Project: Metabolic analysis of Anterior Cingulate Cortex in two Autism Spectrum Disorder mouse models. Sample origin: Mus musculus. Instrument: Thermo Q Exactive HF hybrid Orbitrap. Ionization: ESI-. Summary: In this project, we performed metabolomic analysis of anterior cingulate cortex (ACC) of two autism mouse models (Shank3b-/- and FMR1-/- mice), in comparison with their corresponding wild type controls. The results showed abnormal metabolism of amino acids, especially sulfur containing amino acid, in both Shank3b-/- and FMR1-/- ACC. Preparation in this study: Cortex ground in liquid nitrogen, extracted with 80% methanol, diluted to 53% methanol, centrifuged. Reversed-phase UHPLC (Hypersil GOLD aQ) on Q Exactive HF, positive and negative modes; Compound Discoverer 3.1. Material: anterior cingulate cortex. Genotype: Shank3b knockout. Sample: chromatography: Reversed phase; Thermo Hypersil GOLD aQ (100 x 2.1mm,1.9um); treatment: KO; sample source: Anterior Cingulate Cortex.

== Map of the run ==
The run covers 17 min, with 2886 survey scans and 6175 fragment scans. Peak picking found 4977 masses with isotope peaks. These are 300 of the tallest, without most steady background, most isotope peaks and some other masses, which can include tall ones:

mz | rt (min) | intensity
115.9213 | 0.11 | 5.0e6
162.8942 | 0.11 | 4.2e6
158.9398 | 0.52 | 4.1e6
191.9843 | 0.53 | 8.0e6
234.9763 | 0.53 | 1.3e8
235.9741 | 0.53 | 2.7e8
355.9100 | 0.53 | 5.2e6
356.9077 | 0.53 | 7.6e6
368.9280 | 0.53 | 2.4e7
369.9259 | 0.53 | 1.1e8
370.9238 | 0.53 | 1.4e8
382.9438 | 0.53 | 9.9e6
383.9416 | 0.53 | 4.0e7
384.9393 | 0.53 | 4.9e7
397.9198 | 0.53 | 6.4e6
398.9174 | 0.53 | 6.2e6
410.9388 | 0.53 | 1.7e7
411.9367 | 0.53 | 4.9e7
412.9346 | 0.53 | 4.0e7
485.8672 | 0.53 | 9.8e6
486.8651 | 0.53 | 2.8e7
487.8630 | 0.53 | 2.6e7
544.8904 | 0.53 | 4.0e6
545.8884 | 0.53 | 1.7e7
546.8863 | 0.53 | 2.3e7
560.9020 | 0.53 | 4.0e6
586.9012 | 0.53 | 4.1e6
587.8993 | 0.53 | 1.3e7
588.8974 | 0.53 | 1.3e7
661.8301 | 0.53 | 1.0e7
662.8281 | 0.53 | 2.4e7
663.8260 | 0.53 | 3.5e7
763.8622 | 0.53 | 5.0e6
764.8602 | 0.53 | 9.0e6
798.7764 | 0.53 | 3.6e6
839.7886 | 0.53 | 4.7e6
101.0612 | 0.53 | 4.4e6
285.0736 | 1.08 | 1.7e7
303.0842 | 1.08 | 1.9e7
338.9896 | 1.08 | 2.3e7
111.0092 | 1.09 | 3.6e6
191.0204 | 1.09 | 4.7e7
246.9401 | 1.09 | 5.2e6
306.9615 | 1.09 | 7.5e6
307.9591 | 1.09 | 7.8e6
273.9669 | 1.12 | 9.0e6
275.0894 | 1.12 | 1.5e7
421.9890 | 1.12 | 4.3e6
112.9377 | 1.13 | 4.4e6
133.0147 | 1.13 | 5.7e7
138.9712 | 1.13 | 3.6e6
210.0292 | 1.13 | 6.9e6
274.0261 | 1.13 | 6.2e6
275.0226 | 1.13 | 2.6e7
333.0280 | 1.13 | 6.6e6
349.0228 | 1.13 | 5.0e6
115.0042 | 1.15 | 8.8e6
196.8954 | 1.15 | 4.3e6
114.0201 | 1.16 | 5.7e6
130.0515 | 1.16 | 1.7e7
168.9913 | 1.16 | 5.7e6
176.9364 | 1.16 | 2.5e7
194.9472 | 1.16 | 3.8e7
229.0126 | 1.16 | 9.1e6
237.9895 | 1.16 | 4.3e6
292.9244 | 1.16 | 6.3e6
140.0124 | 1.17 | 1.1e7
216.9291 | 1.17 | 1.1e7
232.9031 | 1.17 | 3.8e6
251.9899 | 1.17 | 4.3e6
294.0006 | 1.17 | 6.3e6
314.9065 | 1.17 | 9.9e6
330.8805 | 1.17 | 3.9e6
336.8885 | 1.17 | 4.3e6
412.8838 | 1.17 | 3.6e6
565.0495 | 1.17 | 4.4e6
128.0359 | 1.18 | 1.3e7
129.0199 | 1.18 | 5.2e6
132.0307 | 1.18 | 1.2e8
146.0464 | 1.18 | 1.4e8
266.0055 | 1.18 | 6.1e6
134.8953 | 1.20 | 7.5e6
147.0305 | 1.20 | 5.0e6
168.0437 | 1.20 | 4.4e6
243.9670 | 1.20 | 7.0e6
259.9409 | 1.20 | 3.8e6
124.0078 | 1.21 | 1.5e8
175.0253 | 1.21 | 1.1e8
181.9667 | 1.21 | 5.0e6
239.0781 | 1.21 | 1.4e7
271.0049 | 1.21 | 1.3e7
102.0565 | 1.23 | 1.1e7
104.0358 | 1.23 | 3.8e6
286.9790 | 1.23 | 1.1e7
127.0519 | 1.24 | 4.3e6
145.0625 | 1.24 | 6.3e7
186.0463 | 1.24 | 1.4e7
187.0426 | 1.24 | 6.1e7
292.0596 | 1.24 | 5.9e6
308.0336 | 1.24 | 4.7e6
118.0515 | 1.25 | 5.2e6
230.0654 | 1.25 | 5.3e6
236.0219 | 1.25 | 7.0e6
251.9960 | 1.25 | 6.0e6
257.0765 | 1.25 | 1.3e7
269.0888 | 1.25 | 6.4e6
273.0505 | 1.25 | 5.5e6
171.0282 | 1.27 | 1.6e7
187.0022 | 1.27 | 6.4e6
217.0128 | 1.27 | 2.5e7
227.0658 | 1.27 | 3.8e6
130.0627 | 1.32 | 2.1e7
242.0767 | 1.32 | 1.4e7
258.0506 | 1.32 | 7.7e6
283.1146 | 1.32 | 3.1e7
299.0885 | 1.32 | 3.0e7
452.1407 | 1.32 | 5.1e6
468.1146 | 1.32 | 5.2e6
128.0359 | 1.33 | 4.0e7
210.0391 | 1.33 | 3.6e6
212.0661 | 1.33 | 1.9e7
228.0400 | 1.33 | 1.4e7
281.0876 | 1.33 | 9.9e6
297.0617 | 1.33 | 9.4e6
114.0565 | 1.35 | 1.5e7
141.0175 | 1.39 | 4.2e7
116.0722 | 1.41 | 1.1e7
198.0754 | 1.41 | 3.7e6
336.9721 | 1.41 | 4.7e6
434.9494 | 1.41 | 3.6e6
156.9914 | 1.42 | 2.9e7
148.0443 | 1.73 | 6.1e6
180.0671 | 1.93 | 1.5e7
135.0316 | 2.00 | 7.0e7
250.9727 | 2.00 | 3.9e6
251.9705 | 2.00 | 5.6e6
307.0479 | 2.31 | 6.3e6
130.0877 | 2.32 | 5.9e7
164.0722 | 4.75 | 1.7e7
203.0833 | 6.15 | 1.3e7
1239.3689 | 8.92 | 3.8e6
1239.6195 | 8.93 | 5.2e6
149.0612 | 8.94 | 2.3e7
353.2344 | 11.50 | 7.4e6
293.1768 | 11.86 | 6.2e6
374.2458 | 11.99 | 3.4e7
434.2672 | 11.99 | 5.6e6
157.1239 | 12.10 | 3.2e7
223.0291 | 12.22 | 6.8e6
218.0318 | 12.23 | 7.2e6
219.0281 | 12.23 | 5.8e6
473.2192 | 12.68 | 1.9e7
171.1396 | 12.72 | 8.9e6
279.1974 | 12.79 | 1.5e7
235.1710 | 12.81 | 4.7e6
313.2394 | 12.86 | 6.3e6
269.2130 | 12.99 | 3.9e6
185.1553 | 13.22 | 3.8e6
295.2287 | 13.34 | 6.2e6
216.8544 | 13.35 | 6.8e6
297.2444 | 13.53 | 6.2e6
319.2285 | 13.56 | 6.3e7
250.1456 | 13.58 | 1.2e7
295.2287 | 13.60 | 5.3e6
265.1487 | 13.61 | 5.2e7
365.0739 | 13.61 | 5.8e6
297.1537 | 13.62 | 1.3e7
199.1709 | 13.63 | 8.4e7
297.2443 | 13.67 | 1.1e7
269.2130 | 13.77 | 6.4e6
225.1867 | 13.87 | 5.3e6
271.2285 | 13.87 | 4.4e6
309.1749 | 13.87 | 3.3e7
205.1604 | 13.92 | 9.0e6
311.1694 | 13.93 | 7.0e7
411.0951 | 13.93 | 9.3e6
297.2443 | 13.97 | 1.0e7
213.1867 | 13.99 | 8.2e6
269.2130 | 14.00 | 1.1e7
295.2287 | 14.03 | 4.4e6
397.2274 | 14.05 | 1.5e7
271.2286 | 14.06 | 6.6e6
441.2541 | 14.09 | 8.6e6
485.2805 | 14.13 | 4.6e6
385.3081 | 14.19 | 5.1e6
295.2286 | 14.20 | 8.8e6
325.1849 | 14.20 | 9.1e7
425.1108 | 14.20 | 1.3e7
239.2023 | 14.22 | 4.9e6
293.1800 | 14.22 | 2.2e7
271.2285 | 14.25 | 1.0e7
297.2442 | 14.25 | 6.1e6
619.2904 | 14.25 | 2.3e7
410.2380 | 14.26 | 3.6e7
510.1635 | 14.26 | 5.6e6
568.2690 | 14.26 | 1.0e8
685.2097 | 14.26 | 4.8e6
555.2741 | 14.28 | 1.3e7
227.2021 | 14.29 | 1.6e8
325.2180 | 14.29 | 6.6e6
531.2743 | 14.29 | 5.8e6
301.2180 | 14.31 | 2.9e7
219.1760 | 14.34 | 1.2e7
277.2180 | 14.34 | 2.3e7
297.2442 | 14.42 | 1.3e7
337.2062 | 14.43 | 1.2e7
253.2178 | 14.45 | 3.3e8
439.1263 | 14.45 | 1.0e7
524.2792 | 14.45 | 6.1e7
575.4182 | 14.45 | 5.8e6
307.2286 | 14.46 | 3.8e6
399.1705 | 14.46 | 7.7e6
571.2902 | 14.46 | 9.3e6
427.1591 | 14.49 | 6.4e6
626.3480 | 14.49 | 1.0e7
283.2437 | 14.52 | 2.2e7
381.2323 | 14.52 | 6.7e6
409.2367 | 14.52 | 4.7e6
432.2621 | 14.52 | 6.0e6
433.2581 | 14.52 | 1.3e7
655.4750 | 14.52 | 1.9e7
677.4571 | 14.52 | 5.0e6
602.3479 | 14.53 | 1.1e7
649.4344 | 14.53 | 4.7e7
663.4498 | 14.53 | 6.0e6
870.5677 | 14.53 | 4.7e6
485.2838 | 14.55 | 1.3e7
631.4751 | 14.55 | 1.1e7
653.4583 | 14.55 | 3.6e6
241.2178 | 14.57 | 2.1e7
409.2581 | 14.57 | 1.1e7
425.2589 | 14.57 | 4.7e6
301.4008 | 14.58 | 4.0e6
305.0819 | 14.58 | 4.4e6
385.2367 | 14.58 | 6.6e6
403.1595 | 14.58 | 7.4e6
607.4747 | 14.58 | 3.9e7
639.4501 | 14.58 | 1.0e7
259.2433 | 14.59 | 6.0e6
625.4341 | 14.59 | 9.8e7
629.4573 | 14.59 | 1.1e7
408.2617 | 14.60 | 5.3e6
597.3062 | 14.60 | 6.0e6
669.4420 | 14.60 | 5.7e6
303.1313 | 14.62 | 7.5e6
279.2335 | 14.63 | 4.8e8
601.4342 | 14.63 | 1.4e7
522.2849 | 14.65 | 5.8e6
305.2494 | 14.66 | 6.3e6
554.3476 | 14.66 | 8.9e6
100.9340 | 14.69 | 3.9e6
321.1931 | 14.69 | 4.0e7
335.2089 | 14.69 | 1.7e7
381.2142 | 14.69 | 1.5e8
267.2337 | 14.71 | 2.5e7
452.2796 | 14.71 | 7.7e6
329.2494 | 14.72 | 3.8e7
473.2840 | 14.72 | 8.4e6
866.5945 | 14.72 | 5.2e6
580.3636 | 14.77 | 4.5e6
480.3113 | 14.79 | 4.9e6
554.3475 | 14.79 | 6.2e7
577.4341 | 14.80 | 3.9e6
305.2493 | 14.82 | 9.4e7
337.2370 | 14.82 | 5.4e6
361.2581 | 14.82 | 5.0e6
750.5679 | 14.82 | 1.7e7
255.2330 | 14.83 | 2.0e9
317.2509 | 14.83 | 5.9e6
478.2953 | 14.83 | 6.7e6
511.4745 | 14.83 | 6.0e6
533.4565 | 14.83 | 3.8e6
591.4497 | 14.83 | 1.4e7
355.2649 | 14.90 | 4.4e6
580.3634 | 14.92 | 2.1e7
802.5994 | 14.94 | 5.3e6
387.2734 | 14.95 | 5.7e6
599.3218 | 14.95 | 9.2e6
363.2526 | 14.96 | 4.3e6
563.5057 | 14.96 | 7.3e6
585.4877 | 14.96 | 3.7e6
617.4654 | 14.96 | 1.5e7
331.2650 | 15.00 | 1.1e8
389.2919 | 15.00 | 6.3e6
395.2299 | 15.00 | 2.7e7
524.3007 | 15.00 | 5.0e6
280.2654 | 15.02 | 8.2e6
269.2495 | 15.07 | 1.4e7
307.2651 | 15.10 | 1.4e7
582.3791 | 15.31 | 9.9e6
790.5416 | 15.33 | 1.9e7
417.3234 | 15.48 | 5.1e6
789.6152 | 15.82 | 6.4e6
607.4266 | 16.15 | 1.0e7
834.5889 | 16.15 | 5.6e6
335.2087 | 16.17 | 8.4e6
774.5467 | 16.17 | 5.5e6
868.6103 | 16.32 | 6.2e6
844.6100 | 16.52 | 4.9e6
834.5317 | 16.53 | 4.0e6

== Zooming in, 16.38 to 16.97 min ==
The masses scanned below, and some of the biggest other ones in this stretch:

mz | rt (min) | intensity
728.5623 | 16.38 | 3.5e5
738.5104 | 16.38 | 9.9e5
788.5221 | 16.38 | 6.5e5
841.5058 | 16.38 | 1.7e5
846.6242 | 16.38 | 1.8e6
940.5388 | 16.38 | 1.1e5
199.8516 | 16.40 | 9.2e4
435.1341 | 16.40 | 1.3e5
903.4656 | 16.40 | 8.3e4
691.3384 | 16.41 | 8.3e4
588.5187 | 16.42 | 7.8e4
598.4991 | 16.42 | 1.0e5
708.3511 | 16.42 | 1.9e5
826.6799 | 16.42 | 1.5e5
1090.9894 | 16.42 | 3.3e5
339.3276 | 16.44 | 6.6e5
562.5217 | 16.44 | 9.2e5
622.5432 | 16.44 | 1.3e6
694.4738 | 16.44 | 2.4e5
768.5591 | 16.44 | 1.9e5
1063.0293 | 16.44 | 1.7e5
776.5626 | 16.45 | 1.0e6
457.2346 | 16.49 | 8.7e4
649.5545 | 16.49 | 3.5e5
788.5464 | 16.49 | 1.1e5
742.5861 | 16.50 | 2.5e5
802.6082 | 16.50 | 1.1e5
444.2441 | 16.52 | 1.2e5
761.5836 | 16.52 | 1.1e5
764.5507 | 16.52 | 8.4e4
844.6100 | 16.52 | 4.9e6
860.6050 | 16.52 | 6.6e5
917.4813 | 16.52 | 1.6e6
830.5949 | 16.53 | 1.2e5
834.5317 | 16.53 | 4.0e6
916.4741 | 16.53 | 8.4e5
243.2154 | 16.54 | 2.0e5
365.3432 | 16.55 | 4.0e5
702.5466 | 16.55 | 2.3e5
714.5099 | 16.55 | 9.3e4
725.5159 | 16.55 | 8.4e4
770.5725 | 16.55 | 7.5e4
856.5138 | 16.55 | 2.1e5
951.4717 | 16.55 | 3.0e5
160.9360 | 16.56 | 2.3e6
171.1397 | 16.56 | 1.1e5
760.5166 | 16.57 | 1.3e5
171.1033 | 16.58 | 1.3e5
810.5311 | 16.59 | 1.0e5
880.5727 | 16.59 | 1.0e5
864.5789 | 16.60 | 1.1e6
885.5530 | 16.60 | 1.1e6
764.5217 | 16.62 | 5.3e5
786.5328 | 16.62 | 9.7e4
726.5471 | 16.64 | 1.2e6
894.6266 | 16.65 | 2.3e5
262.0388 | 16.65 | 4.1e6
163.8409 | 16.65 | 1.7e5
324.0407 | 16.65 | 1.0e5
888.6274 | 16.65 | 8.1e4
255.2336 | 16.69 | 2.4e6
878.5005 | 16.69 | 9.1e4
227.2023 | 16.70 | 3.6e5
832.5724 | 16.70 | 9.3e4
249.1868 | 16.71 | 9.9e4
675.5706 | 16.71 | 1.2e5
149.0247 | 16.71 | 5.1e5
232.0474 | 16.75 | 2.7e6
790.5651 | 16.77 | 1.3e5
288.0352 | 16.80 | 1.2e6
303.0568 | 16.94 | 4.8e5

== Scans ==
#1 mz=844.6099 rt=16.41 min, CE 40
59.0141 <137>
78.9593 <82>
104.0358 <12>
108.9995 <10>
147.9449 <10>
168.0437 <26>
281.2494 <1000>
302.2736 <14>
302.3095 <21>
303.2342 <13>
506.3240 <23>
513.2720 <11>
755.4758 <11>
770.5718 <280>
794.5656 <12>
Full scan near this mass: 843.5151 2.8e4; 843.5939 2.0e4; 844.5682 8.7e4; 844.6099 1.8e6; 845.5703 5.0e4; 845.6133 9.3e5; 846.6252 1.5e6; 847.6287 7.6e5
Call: [M+CH3COO]- of PC 18:1_18:1, C44H84NO8P (rule-based lipid annotation). Double-bond positions are not determined.
Peaks: m/z 59.0141 C2H3O2-; m/z 78.9593 O3P-; m/z 281.2494 C18H33O2-; m/z 770.5718 C43H81NO8P- (loss of C3H6O2)

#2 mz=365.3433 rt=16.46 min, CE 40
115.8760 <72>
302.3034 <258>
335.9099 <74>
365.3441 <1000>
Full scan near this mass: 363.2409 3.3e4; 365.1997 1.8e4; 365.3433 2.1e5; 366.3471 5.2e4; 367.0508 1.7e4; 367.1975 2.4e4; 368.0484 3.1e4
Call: Composition C24H45O2-; not identified further.

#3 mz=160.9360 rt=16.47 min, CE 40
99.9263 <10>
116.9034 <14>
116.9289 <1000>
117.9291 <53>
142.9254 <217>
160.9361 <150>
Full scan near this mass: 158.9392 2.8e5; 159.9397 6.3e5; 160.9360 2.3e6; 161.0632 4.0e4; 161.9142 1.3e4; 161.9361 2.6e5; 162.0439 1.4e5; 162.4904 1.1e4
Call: Reads as inorganic or metal-containing ion.

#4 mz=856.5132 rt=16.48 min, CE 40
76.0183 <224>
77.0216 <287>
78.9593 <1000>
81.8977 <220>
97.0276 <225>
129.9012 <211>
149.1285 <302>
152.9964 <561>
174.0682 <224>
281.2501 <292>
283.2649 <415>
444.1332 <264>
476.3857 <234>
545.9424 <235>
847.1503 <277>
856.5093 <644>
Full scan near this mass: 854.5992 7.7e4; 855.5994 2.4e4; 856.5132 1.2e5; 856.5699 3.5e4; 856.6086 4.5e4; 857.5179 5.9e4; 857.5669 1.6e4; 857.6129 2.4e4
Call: [M+Na-2H]- of PS 40:6, C46H78NO10P. This ion alone may not settle the call.
Peaks: m/z 78.9593 O3P-; m/z 97.0276 C3H6NaO2-; m/z 174.0682 C11H10O2-•; m/z 281.2501 C18H33O2-; m/z 283.2649 C18H35O2-; m/z 444.1332 C21H26NaO7P-•; m/z 856.5093 precursor

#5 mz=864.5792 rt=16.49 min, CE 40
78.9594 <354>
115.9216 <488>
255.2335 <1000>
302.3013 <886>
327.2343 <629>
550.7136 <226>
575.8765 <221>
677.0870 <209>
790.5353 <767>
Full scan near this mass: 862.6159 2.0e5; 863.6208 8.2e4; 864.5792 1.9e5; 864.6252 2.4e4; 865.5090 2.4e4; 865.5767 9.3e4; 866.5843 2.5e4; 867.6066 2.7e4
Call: Composition C48H83NO10P-; not identified further. This scan alone may not settle the call.

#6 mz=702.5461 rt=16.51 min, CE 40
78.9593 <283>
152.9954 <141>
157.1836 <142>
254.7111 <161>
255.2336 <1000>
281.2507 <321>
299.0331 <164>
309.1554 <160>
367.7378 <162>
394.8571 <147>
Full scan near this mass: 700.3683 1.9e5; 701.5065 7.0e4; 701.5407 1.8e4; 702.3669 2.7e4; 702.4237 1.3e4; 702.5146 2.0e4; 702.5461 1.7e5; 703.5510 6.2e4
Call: Likely formula C39H78NO7P ([M-H]-, ion C39H77NO7P-).
Peaks: m/z 78.9593 O3P-; m/z 152.9954 C3H6O5P-; m/z 255.2336 C16H31O2-

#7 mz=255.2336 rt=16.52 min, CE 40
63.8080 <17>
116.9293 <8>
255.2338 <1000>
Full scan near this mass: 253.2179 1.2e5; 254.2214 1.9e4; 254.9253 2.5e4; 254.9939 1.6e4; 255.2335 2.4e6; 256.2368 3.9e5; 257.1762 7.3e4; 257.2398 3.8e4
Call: Ion formula probably C16H31O2-. This scan alone may not settle the call.

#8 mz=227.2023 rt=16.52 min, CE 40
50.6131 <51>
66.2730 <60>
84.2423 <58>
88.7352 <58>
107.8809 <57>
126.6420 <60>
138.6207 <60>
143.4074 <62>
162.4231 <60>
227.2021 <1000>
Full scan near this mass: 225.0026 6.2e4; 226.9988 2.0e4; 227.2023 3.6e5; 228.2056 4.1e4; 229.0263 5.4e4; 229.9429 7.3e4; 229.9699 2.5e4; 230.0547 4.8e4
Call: Ion formula probably C14H27O2-. This scan alone may not settle the call.

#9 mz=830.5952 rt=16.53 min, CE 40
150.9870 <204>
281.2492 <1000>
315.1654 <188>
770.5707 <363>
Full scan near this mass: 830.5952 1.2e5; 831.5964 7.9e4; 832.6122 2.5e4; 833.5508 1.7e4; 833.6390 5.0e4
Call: Appears at about the same time as scan 1, and together they fit one molecule, C44H84NO8P, as [M+CH3COO]- there and [M+HCOO]- here. That would make the ion C45H85NO10P-.
Peaks: m/z 281.2492 C18H33O2-; m/z 770.5707 C43H81NO8P- (loss of C2H4O2)

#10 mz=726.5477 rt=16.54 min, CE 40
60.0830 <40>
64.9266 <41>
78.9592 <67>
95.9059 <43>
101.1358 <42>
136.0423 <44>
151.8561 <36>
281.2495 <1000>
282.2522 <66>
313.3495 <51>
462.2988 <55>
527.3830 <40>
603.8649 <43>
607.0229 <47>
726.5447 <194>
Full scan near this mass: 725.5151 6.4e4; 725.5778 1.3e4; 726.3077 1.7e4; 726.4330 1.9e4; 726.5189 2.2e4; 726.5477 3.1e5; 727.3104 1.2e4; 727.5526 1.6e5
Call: [M-H]- of PE O-36:3, C41H78NO7P.
Peaks: m/z 60.0830 C3H10N-; m/z 78.9592 O3P-; m/z 281.2495 C18H33O2-; m/z 313.3495 C21H45O-; m/z 726.5447 precursor

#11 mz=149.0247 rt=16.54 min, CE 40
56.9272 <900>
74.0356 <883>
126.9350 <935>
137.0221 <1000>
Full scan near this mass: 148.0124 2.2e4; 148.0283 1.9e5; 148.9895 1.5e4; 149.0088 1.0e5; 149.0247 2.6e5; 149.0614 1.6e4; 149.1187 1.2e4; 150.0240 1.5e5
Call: Ion formula probably C8H5O3-.

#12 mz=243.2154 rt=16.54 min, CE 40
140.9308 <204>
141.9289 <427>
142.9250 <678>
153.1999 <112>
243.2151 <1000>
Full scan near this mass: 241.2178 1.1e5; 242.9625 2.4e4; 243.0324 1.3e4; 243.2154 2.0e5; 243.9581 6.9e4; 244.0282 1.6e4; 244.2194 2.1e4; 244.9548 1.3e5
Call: Ion formula probably C15H29O2-. What was isolated is the M+2 isotope of that ion.

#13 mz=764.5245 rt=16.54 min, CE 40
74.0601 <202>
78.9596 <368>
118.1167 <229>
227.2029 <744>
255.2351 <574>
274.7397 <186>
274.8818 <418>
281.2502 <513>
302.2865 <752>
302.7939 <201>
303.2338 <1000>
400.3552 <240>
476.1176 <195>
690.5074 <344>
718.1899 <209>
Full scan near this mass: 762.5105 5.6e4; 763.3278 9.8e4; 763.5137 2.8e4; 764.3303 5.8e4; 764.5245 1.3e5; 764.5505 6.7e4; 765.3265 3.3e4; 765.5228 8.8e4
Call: Likely formula C43H76NO8P ([M-H]-, ion C43H75NO8P-). Likely class: Glycerophospholipids.
Peaks: m/z 78.9596 O3P-; m/z 227.2029 C14H27O2-; m/z 281.2502 C18H33O2-; m/z 302.2865 C21H36N-; m/z 303.2338 C20H31O2-

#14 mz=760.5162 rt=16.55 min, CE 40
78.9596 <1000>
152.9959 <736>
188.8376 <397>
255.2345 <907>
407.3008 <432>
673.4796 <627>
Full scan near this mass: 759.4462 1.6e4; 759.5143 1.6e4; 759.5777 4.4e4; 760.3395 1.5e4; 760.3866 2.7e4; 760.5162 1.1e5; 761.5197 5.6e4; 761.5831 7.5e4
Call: Composition C40H75NO10P-; not identified further.
Peaks: m/z 78.9596 O3P-; m/z 152.9959 C3H6O5P-; m/z 255.2345 C16H31O2-

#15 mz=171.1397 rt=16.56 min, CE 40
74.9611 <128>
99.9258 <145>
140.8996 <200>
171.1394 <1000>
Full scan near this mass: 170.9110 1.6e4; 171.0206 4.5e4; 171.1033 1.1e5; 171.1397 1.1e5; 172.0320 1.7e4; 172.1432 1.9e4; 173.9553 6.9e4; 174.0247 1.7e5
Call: Composition C10H19O2-; not identified further. The spectrum may be mixed.

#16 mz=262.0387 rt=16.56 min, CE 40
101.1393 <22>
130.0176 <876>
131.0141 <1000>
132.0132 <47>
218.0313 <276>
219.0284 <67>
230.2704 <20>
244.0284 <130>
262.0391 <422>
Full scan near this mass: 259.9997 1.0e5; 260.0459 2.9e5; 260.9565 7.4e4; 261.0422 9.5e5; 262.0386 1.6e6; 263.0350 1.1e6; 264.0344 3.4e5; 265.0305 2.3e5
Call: Reads as metal adduct ion.

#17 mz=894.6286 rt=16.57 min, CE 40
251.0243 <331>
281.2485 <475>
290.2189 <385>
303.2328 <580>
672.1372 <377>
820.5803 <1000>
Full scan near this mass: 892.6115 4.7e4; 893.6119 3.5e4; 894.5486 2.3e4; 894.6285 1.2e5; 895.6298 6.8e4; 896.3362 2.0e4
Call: Composition C50H89NO10P-; not identified further. This scan alone may not settle the call.

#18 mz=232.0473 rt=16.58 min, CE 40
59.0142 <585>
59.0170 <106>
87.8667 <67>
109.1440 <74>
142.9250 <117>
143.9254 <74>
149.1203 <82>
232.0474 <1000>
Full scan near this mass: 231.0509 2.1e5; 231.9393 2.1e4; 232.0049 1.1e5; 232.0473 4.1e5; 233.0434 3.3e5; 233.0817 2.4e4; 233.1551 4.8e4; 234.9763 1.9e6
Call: Ion formula probably C8H10NO7-. This scan alone may not settle the call.
Possible structures for C8H11NO7 [M-H]- (probability): 2,3-diacetyloxy-4-amino-4-oxobutanoic acid, CC(=O)OC(C(N)=O)C(OC(C)=O)C(=O)O: 0.15; CC(=O)OC1COC2C(O[N+](=O)[O-])COC12: 0.03; none of these: 0.82
Peaks: m/z 59.0142 C2H3O2-; m/z 232.0474 precursor

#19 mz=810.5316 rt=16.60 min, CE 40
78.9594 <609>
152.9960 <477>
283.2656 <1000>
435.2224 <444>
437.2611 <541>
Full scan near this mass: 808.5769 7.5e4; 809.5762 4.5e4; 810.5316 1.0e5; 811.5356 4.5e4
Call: Composition C44H77NO10P-; not identified further.
Peaks: m/z 78.9594 O3P-; m/z 152.9960 C3H6O5P-; m/z 283.2656 C18H35O2-; m/z 435.2224 C30H29NO2-•

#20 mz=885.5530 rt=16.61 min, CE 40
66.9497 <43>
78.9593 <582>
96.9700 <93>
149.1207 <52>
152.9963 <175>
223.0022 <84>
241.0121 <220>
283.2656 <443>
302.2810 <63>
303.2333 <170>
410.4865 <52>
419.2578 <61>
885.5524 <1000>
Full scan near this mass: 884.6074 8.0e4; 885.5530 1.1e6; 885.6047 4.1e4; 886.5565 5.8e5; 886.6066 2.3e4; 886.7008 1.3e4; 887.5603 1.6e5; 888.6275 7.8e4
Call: Lipid: PI 18:0_20:4 (C47H83O13P, [M-H]-).
Peaks: m/z 78.9593 O3P-; m/z 96.9700 H2O4P-; m/z 152.9963 C3H6O5P-; m/z 223.0022 C6H8O7P-; m/z 241.0121 C6H10O8P-; m/z 283.2656 C18H35O2-; m/z 303.2333 C20H31O2-; m/z 419.2578 C21H40O6P-; m/z 885.5524 precursor

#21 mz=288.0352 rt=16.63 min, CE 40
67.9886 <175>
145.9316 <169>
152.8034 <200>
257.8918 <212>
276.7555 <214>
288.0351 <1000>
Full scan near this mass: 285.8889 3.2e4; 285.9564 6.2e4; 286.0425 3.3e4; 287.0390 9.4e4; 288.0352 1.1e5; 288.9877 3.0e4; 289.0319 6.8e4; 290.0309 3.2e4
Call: Reads as inorganic or metal-containing ion.

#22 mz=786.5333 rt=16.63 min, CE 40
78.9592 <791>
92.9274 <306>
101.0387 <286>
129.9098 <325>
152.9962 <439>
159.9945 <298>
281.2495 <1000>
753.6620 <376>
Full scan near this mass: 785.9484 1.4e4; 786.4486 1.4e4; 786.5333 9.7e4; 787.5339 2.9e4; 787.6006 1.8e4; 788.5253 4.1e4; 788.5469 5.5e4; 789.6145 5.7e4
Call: Tentatively the lipid PS 36:2 (C42H78NO10P, [M-H]-).
Peaks: m/z 78.9592 O3P-; m/z 152.9962 C3H6O5P-; m/z 159.9945 C5H5O4P-•; m/z 281.2495 C18H33O2-

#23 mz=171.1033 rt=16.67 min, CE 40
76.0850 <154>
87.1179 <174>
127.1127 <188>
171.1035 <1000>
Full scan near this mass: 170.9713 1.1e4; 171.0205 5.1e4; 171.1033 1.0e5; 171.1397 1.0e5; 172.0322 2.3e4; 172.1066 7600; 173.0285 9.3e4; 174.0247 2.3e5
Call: Composition C9H15O3-; not identified further.
Peaks: m/z 87.1179 C6H15- (loss of C3O3); m/z 127.1127 C8H15O- (loss of CO2); m/z 171.1035 precursor

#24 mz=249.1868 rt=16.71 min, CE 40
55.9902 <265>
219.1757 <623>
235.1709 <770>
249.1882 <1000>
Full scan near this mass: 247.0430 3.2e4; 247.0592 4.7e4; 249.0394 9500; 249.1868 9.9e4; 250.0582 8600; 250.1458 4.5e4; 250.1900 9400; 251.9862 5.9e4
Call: Composition C16H25O2-; not identified further.
Peaks: m/z 219.1757 C15H23O- (loss of CH2O); m/z 235.1709 C15H23O2- (loss of CH2); m/z 249.1882 precursor

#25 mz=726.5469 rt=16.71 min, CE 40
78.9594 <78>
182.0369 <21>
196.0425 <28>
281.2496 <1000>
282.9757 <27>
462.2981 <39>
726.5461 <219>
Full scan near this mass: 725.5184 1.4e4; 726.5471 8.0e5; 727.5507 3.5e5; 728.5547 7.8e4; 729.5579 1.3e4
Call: [M-H]- of PE O-36:3, C41H78NO7P.
Peaks: m/z 78.9594 O3P-; m/z 281.2496 C18H33O2-; m/z 726.5461 precursor

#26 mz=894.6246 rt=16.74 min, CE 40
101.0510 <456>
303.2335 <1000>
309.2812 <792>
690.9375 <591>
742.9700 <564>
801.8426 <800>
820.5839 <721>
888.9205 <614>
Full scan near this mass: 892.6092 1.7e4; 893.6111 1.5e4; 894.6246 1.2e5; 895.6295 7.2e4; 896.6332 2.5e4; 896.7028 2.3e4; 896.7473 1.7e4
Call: Lipid: PC 20:1_20:4 (C48H86NO8P, [M+CH3COO]-). Double-bond positions are not determined.
Peaks: m/z 303.2335 C20H31O2-; m/z 309.2812 C20H37O2-

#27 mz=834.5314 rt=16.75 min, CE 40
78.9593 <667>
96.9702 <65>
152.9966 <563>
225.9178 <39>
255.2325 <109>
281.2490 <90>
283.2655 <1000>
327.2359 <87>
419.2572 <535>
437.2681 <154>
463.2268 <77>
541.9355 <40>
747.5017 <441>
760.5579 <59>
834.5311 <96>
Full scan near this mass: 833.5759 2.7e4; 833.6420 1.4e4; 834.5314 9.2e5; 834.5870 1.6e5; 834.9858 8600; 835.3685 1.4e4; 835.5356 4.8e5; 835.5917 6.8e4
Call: This mass peaks at the same time as that of scan 4, and together they fit one molecule, C46H78NO10P, as [M+Na-2H]- there and [M-H]- here. [M-H]- of PS 18:0_22:6, C46H78NO10P (rule-based lipid annotation). Chain lengths come from the fragments; sn-positions and double-bond positions are open.
Peaks: m/z 78.9593 O3P-; m/z 96.9702 H2O4P-; m/z 152.9966 C3H6O5P-; m/z 281.2490 C18H33O2-; m/z 283.2655 C18H35O2-; m/z 419.2572 C21H40O6P-; m/z 437.2681 C21H42O7P-; m/z 463.2268 C25H36O6P-; m/z 834.5311 precursor

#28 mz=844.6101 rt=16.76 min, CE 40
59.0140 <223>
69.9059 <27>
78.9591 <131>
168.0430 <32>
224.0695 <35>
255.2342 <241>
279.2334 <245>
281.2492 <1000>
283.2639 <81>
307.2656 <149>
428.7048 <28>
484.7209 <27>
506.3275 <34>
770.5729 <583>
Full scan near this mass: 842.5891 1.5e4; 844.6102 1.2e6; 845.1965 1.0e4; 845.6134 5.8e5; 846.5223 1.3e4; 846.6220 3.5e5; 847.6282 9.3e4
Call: Fragments are those of a phosphatidylcholine. Mass fits PC 18:1_18:1, C44H84NO8P, as [M+CH3COO]-. Double-bond positions are not determined.
Peaks: m/z 59.0140 C2H3O2-; m/z 78.9591 O3P-; m/z 255.2342 C16H31O2-; m/z 279.2334 C18H31O2-; m/z 281.2492 C18H33O2-; m/z 307.2656 C20H35O2-; m/z 770.5729 C43H81NO8P- (loss of C3H6O2)

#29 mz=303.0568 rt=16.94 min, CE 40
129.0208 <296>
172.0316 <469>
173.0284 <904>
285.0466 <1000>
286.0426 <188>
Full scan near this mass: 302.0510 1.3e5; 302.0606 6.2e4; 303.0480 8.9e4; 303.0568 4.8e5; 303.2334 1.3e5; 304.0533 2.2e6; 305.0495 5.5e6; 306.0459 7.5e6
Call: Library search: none. Candidate ion formulas, none certain: C13H11N4O3S- 0.89. Top candidate: [M-H]- of C13H12N4O3S. Losses from the precursor: H2O to 285.0466.

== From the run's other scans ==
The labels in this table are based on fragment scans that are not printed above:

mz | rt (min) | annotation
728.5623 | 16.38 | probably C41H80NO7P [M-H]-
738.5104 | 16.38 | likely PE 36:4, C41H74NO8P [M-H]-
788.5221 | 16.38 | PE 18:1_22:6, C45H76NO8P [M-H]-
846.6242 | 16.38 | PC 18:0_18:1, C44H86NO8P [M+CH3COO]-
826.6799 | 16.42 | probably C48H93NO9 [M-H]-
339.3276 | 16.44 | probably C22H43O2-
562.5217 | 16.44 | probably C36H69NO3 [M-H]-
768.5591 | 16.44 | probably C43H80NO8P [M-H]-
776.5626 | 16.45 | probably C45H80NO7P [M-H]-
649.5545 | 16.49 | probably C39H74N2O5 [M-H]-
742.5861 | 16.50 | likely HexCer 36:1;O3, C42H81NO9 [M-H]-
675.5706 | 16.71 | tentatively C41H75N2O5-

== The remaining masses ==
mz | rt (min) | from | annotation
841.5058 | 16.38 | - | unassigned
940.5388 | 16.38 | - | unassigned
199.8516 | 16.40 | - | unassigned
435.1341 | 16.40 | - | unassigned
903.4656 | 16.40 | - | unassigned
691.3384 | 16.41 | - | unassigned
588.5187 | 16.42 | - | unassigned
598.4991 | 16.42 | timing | probably [M+Cl]- of the molecule that gives 562.5217 (C36H69NO3)
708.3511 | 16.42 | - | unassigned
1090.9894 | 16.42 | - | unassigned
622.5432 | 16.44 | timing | probably [M+CH3COO]- of the molecule that gives 562.5217 (C36H69NO3)
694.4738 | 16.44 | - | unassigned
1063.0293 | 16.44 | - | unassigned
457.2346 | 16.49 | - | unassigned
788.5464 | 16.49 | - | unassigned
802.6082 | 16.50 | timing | probably [M+CH3COO]- of the molecule that gives 742.5861 (likely HexCer 36:1;O3)
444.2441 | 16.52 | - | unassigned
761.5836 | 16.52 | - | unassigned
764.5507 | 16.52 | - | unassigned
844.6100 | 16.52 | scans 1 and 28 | PC 18:1_18:1, C44H84NO8P [M+CH3COO]-
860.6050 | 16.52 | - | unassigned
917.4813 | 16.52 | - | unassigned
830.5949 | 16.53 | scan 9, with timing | probably [M+HCOO]- of the molecule that gives 844.6100 (PC 18:1_18:1)
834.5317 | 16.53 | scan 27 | PS 18:0_22:6, C46H78NO10P [M-H]-
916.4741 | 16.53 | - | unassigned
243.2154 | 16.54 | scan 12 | perhaps an isotope peak of C15H29O2-
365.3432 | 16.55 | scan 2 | probably C24H45O2-
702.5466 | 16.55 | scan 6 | probably C39H78NO7P [M-H]-
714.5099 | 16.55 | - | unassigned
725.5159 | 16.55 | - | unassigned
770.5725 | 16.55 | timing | probably an in-source fragment of the molecule that gives 844.6100 (PC 18:1_18:1)
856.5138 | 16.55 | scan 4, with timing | probably [M+Na-2H]- of the molecule that gives 834.5317 (PS 18:0_22:6)
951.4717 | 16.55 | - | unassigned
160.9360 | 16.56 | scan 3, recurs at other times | probably an inorganic or metal-containing ion (perhaps background, or a peak's tail)
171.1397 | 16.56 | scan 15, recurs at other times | probably C10H19O2- (the spectrum may be mixed) (perhaps background, or a peak's tail)
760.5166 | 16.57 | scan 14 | C40H75NO10P-
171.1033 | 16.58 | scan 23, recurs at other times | C9H15O3- (perhaps background, or a peak's tail)
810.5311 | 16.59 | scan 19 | C44H77NO10P-
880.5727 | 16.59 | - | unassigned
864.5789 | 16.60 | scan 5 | probably C48H83NO10P-
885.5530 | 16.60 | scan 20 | PI 18:0_20:4, C47H83O13P [M-H]-
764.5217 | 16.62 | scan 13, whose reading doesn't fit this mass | unassigned
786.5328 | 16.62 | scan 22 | tentatively PS 36:2, C42H78NO10P [M-H]-
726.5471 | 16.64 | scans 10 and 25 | PE O-36:3, C41H78NO7P [M-H]-
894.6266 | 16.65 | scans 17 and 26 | PC 20:1_20:4, C48H86NO8P [M+CH3COO]-
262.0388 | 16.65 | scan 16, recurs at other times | probably a metal adduct ion (perhaps background, or a peak's tail)
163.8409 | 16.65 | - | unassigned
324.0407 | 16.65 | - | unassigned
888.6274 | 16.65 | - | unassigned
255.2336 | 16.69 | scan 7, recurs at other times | tentatively C16H31O2- (perhaps background, or a peak's tail)
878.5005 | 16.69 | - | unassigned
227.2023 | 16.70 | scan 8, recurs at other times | tentatively C14H27O2- (perhaps background, or a peak's tail)
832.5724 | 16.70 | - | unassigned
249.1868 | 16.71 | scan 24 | C16H25O2-
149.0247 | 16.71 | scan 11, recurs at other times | tentatively C8H5O3- (perhaps background, or a peak's tail)
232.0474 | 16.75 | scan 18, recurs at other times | tentatively C8H10NO7- (perhaps background, or a peak's tail)
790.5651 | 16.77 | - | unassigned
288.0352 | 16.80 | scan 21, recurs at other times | probably an inorganic or metal-containing ion (perhaps background, or a peak's tail)
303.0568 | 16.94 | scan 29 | unassigned

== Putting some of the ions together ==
- At 16.44 min, 3 masses probably come from one molecule, C36H69NO3: 562.5217 [M-H]-, 622.5432 [M+CH3COO]- and 598.4991 [M+Cl]-.
- At 16.50 min, 2 masses probably come from one molecule, likely HexCer 36:1;O3 (C42H81NO9): 742.5861 [M-H]- and 802.6082 [M+CH3COO]-.
- At 16.52 min, 3 masses probably come from one molecule, PC 18:1_18:1 (C44H84NO8P): 844.6100 [M+CH3COO]-, 830.5949 [M+HCOO]- and 770.5725 fragment.
- At 16.53 min, 2 masses probably come from one molecule, PS 18:0_22:6 (C46H78NO10P): 834.5317 [M-H]- and 856.5138 [M+Na-2H]-.